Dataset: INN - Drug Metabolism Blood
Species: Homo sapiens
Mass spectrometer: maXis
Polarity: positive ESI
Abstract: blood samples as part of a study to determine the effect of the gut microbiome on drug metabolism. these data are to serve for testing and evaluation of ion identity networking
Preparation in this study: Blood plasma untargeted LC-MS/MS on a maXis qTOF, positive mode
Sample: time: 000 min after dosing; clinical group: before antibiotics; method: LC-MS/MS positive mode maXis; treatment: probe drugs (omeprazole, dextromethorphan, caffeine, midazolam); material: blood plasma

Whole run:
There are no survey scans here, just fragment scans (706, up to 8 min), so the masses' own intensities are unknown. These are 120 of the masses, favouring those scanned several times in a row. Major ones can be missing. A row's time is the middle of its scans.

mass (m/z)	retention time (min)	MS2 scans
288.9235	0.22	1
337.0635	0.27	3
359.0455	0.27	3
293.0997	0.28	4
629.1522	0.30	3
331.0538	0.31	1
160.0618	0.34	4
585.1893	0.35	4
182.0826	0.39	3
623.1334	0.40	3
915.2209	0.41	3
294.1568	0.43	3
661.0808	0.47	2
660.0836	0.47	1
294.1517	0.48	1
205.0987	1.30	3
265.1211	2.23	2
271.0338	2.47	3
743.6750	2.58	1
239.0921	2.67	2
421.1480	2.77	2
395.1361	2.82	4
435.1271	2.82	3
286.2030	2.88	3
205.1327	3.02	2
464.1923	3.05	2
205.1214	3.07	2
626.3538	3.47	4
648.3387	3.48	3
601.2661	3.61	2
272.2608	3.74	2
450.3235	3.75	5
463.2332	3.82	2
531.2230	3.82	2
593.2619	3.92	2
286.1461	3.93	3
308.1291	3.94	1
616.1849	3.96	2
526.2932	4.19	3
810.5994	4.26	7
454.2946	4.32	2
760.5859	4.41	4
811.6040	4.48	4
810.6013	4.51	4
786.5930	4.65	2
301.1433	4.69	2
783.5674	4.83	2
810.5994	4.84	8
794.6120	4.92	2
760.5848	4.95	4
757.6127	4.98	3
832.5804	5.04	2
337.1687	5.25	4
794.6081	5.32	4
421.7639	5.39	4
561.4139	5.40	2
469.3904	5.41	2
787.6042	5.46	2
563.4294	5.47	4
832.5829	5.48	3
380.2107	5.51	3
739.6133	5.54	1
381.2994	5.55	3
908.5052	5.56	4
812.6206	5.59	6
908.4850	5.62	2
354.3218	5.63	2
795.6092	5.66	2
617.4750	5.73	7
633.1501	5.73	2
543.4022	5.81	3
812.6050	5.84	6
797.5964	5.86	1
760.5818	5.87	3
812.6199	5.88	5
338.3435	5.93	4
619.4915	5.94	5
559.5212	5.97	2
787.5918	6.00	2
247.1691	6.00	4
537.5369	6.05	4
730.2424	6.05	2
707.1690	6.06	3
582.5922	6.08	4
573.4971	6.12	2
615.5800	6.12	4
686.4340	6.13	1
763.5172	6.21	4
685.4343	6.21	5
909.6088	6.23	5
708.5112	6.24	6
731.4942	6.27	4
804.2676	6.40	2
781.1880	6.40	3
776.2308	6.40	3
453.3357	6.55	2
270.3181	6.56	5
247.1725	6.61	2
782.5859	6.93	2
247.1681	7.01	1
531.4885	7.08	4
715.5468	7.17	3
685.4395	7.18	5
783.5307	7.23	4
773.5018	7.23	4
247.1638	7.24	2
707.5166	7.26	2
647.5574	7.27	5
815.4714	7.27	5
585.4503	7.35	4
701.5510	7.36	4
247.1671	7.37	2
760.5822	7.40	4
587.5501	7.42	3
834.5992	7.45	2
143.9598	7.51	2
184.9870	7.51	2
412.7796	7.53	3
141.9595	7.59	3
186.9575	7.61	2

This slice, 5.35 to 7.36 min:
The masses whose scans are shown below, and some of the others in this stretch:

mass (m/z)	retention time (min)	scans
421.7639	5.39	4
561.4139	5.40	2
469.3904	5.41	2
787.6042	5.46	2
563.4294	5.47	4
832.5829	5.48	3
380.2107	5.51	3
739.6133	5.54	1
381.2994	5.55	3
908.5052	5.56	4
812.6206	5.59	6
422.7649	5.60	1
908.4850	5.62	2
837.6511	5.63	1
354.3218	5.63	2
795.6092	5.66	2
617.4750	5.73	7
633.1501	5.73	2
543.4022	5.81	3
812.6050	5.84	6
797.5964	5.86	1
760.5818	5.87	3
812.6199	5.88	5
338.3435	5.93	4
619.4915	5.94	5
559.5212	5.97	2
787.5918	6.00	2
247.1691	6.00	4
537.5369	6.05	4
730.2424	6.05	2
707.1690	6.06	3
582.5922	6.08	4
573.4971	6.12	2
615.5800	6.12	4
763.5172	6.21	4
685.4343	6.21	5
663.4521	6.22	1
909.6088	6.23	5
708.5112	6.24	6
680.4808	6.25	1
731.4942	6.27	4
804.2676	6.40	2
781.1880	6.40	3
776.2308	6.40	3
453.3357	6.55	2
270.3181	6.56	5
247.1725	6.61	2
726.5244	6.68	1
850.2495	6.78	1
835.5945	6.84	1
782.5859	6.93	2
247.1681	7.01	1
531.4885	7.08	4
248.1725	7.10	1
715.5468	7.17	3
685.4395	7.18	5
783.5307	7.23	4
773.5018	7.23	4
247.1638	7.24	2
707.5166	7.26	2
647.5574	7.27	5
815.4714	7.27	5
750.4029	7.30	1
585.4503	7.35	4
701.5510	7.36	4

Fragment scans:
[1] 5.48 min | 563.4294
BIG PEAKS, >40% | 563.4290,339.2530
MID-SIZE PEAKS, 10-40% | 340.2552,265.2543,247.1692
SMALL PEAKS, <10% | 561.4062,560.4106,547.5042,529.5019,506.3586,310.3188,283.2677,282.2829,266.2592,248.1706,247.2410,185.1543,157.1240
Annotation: Likely formula C32H60O6 ([M+Na]+, ion C32H60NaO6+). This scan alone may not settle the call.

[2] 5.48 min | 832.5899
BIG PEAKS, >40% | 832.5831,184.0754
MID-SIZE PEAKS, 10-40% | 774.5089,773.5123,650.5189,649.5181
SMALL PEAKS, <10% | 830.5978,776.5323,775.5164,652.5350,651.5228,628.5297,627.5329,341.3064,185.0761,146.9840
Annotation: Losses from the precursor: C3H9N to 773.5123. Fragments: 774.5089 C42H74NNaO8P+, 773.5123 C43H75NaO8P+, 341.3064 C21H41O3+, 146.9840 C4H4O4P+. Best ion formula, uncertain: C46H84NNaO8P+. Likely class: Glycerophospholipids.

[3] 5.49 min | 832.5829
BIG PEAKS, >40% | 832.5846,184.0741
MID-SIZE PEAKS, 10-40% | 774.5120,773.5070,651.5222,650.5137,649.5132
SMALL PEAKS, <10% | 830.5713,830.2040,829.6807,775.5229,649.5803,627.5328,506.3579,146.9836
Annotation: Losses from the precursor: C3H9N to 773.5070. Best ion formula, uncertain: C46H84NNaO8P+.

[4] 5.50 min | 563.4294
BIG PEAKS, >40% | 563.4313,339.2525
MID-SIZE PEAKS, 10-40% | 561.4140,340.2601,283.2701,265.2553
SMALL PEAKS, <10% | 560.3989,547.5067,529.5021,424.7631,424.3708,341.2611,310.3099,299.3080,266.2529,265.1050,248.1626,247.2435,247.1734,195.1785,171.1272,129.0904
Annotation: Likely formula C32H60O6 ([M+Na]+, ion C32H60NaO6+). This scan alone may not settle the call.

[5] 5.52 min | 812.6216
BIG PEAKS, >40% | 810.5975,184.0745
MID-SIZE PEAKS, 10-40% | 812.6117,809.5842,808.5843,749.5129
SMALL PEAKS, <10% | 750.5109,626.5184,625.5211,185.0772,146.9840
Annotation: Fragment formulas: 626.5184 C33H73NO7P+, 625.5211 C34H74O7P+. Likely formula C46H86NO8P ([M+H]+, ion C46H87NO8P+).

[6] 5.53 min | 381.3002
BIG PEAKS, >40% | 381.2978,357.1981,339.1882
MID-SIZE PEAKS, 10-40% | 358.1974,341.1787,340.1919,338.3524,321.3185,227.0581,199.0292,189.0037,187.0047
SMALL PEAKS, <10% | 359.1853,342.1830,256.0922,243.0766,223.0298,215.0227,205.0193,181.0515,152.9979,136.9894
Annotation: Best ion formula, uncertain: C21H42NaO4+. This ion alone may not settle the call. Much of the strong signal is not assigned to this ion.

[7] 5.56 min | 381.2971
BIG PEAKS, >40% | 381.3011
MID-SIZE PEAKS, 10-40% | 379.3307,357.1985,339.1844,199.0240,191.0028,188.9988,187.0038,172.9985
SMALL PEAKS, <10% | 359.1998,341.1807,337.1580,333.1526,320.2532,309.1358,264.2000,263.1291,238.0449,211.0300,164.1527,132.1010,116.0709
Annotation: Ion formula C21H42NaO4+; adduct and structure open. This ion alone may not settle the call.

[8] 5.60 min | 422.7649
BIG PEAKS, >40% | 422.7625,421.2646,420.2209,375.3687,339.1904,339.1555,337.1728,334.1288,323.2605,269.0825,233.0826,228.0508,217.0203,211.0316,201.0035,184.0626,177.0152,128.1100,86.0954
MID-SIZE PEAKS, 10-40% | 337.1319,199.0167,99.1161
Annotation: Low-mass fragments fit 99.1161 C7H15+, 86.0954 C5H12N+. Possible markers: 86.0954 (leucine or isoleucine immonium).

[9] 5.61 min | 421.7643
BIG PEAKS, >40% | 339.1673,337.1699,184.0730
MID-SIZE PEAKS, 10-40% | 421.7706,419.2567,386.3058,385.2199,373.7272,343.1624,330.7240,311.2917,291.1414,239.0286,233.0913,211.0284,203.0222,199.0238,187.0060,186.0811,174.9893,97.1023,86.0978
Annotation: Low-mass fragments fit 97.1023 C7H13+, 86.0978 C5H12N+.

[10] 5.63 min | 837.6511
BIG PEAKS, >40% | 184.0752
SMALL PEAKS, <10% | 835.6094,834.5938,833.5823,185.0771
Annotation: Best ion formula, uncertain: C48H90N2O7P+.

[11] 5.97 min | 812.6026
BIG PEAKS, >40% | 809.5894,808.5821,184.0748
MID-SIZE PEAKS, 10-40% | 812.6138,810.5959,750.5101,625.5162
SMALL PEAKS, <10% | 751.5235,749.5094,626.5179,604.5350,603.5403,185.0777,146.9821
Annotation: A weak lead: PC 38:4, C46H84NO8P, [M+H]+. What was isolated is the M+2 isotope of that ion.

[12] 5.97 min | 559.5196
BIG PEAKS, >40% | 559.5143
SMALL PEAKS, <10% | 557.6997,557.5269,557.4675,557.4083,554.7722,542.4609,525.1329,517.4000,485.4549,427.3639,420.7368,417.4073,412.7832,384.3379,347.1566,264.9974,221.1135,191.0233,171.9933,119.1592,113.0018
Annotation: Best ion formula, uncertain: C34H68N2NaO2+. This ion alone may not settle the call.

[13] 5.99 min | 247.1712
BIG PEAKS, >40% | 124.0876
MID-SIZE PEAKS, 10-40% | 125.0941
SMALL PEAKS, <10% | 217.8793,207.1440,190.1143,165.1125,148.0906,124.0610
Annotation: Best ion formula, uncertain: C16H23O2+. This scan alone may not settle the call.

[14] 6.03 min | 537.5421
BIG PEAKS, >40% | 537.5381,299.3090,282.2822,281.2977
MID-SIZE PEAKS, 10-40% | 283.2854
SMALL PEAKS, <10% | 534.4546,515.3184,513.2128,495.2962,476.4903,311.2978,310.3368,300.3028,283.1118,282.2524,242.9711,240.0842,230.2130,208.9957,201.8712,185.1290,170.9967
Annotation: Assigned product ions: 311.2978 C20H39O2+, 299.3090 C18H39N2O+, 282.2822 C18H36NO+, 281.2977 C18H37N2+. Tentatively N-[2-(hexadecanoylamino)ethyl]hexadecanamide, CCCCCCCCCCCCCCCC(=O)NCCNC(=O)CCCCCCCCCCCCCCC or a related isomer (C34H68N2O2, [M+H]+).

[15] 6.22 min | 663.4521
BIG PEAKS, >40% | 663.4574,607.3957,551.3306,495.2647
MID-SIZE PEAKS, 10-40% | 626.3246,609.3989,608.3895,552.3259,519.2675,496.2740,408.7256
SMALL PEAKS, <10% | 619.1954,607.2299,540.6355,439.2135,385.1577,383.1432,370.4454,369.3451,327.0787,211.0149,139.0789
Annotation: Likely Tris(2,4-di-tert-butylphenyl)phosphate, CC(C)(C)c1ccc(OP(=O)(Oc2ccc(C(C)(C)C)cc2C(C)(C)C)Oc2ccc(C(C)(C)C)cc2C(C)(C)C)c(C(C)(C)C)c1 (C42H63O4P, [M+H]+). This scan alone may not settle the call.
Possible structures for C42H63O4P [M+H]+ (probability):
Tris(2,4-di-tert-butylphenyl)phosphate, CC(C)(C)c1ccc(OP(=O)(Oc2ccc(C(C)(C)C)cc2C(C)(C)C)Oc2ccc(C(C)(C)C)cc2C(C)(C)C)c(C(C)(C)C)c1 (0.70)
tris(2,5-ditert-butylphenyl) phosphate, CC(C)(C)c1ccc(C(C)(C)C)c(OP(=O)(Oc2cc(C(C)(C)C)ccc2C(C)(C)C)Oc2cc(C(C)(C)C)ccc2C(C)(C)C)c1 (0.04)
tris(2,6-ditert-butylphenyl) phosphate, CC(C)(C)c1cccc(C(C)(C)C)c1OP(=O)(Oc1c(C(C)(C)C)cccc1C(C)(C)C)Oc1c(C(C)(C)C)cccc1C(C)(C)C (0.03)
not listed (0.23)

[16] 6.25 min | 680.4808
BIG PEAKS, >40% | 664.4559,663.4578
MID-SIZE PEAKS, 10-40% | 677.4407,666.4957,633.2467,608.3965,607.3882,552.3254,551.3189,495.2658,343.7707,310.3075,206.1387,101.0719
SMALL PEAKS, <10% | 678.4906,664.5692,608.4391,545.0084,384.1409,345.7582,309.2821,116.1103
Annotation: Comes out with scan 15, and together they fit one molecule, C42H63O4P, as [M+H]+ there and [M+NH4]+ here. So this ion is probably C42H67NO4P+.

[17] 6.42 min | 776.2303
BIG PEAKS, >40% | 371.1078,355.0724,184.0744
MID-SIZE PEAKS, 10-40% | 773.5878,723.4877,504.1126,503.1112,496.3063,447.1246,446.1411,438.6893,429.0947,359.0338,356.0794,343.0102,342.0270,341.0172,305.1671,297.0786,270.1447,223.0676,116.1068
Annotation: Likely siloxane background ion. This scan alone may not settle the call.

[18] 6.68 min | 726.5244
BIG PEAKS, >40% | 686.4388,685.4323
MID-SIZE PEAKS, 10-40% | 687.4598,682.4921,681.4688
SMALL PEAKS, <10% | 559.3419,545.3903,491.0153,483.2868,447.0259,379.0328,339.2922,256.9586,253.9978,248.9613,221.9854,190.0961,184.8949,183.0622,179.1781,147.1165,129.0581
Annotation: Losses from the precursor: C2H7N to 681.4688.

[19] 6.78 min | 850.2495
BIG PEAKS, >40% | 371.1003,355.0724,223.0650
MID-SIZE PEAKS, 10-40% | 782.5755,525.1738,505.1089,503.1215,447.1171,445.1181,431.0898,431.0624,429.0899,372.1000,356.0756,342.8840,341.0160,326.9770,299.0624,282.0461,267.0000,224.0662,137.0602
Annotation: Likely siloxane background ion. This scan alone may not settle the call.

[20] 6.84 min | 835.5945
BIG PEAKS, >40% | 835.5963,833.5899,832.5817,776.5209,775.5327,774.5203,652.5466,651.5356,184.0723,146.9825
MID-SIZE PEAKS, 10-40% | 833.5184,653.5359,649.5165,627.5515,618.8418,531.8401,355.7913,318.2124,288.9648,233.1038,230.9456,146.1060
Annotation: Losses from the precursor: C3H9N to 776.5209. Fragments: 776.5209 C44H75NO8P+, 184.0723 C5H15NO4P+, 146.9825 C4H4O4P+. Best ion formula, uncertain: C47H84N2O8P+.

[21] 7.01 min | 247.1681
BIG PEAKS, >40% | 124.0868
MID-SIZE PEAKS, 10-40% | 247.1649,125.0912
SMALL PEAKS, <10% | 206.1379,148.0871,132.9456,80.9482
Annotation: Best ion formula, uncertain: C12H19N6+. This scan alone may not settle the call.

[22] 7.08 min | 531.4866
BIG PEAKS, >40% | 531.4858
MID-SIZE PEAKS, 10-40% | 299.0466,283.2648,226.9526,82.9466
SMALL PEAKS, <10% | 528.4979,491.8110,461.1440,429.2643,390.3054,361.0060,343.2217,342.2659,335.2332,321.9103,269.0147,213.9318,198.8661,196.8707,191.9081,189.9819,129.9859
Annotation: Ion formula C32H64N2NaO2+; adduct and structure open. This ion alone may not settle the call.

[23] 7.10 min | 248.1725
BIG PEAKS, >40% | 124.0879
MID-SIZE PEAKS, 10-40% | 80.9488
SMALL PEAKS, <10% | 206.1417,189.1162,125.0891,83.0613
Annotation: Best ion formula, uncertain: C12H19N6+. What was isolated is the M+1 isotope of that ion.

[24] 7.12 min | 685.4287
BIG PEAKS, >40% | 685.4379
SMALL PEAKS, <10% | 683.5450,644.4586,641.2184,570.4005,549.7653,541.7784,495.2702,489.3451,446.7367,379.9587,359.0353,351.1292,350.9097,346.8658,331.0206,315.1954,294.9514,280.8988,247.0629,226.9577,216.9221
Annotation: Likely siloxane background ion. This scan alone may not settle the call.

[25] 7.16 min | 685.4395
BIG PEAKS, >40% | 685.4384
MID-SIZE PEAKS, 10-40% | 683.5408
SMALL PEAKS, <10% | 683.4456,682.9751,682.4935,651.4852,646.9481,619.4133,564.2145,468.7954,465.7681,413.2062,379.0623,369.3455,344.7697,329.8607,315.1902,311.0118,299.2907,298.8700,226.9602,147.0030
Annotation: Likely siloxane background ion. This scan alone may not settle the call.

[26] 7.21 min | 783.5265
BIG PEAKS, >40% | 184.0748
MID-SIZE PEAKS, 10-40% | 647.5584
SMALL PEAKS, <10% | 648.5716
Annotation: A weak lead: PC 34:6;O, C42H72NO9P, [M+NH4]+.

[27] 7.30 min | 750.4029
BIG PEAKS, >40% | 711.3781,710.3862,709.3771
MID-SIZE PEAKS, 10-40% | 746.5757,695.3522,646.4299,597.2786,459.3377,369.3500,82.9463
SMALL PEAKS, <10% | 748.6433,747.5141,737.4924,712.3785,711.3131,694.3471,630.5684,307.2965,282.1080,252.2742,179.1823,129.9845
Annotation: Candidate ion formulas, none certain: C46H56NO8+, score 0.13.

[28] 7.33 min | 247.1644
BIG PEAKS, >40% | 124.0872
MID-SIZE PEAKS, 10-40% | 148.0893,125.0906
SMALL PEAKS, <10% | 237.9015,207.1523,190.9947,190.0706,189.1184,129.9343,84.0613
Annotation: Best ion formula, uncertain: C12H19N6+. This scan alone may not settle the call.

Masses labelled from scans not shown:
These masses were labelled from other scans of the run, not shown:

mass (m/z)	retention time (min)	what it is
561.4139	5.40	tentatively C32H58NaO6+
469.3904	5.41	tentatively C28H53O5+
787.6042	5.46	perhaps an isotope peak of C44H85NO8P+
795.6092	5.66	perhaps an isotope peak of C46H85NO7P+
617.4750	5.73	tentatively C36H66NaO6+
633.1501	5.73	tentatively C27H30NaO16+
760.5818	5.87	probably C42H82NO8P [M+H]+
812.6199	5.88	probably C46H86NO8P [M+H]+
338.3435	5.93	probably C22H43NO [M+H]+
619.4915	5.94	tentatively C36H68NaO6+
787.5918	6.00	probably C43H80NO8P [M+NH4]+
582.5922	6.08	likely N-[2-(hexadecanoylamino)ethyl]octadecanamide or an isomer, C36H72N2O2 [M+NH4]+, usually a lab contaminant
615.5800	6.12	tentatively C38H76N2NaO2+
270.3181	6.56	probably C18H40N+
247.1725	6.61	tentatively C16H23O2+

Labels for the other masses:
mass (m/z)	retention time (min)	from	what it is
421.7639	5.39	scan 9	unknown
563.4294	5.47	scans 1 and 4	probably C32H60O6 [M+Na]+
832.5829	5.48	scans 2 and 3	tentatively C46H84NNaO8P+
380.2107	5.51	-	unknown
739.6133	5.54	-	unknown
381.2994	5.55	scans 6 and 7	tentatively C21H42NaO4+ (the spectrum may be mixed)
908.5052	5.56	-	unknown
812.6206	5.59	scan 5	probably C46H86NO8P [M+H]+
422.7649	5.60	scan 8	unknown
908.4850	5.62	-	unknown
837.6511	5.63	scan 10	tentatively C48H90N2O7P+
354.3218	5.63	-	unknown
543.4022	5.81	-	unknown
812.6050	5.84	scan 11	perhaps an isotope peak of C46H85NO8P+
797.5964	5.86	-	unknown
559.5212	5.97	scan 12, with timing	probably [M+Na]+ of the molecule that gives 537.5369 (tentatively N-[2-(hexadecanoylamino)ethyl]hexadecanamide or an isomer), usually a lab contaminant
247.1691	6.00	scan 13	tentatively C16H23O2+
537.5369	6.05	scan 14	tentatively N-[2-(hexadecanoylamino)ethyl]hexadecanamide or an isomer, C34H68N2O2 [M+H]+, usually a lab contaminant
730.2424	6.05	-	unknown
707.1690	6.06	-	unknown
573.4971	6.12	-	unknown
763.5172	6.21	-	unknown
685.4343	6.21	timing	probably [M+Na]+ of the molecule that gives 663.4521 (likely Tris(2,4-di-tert-butylphenyl)phosphate), usually a lab contaminant
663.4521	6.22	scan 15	likely Tris(2,4-di-tert-butylphenyl)phosphate, C42H63O4P [M+H]+, usually a lab contaminant
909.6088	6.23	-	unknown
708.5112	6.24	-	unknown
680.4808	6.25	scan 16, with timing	probably [M+NH4]+ of the molecule that gives 663.4521 (likely Tris(2,4-di-tert-butylphenyl)phosphate), usually a lab contaminant
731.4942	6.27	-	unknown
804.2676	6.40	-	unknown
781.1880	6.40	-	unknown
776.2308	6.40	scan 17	probably a siloxane background ion
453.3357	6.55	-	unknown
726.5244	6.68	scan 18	unknown
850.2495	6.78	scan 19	probably a siloxane background ion
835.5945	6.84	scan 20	tentatively C47H84N2O8P+
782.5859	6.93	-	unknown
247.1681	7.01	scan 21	tentatively C12H19N6+
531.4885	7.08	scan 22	probably C32H64N2NaO2+
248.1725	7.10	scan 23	perhaps an isotope peak of C12H19N6+
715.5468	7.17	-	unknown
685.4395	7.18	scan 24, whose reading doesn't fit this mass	unknown
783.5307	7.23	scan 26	tentatively PC 34:6;O, C42H72NO9P [M+NH4]+
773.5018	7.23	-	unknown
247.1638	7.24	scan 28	tentatively C12H19N6+
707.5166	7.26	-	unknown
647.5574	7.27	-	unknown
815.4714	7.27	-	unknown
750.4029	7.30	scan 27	unknown
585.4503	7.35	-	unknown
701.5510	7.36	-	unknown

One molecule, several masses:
- At 6.05 min, 2 masses probably come from one molecule, tentatively N-[2-(hexadecanoylamino)ethyl]hexadecanamide or an isomer (C34H68N2O2), usually a lab contaminant: 537.5369 [M+H]+ and 559.5212 [M+Na]+.
- At 6.22 min, 3 masses probably come from one molecule, likely Tris(2,4-di-tert-butylphenyl)phosphate (C42H63O4P), usually a lab contaminant: 663.4521 [M+H]+, 685.4343 [M+Na]+ and 680.4808 [M+NH4]+.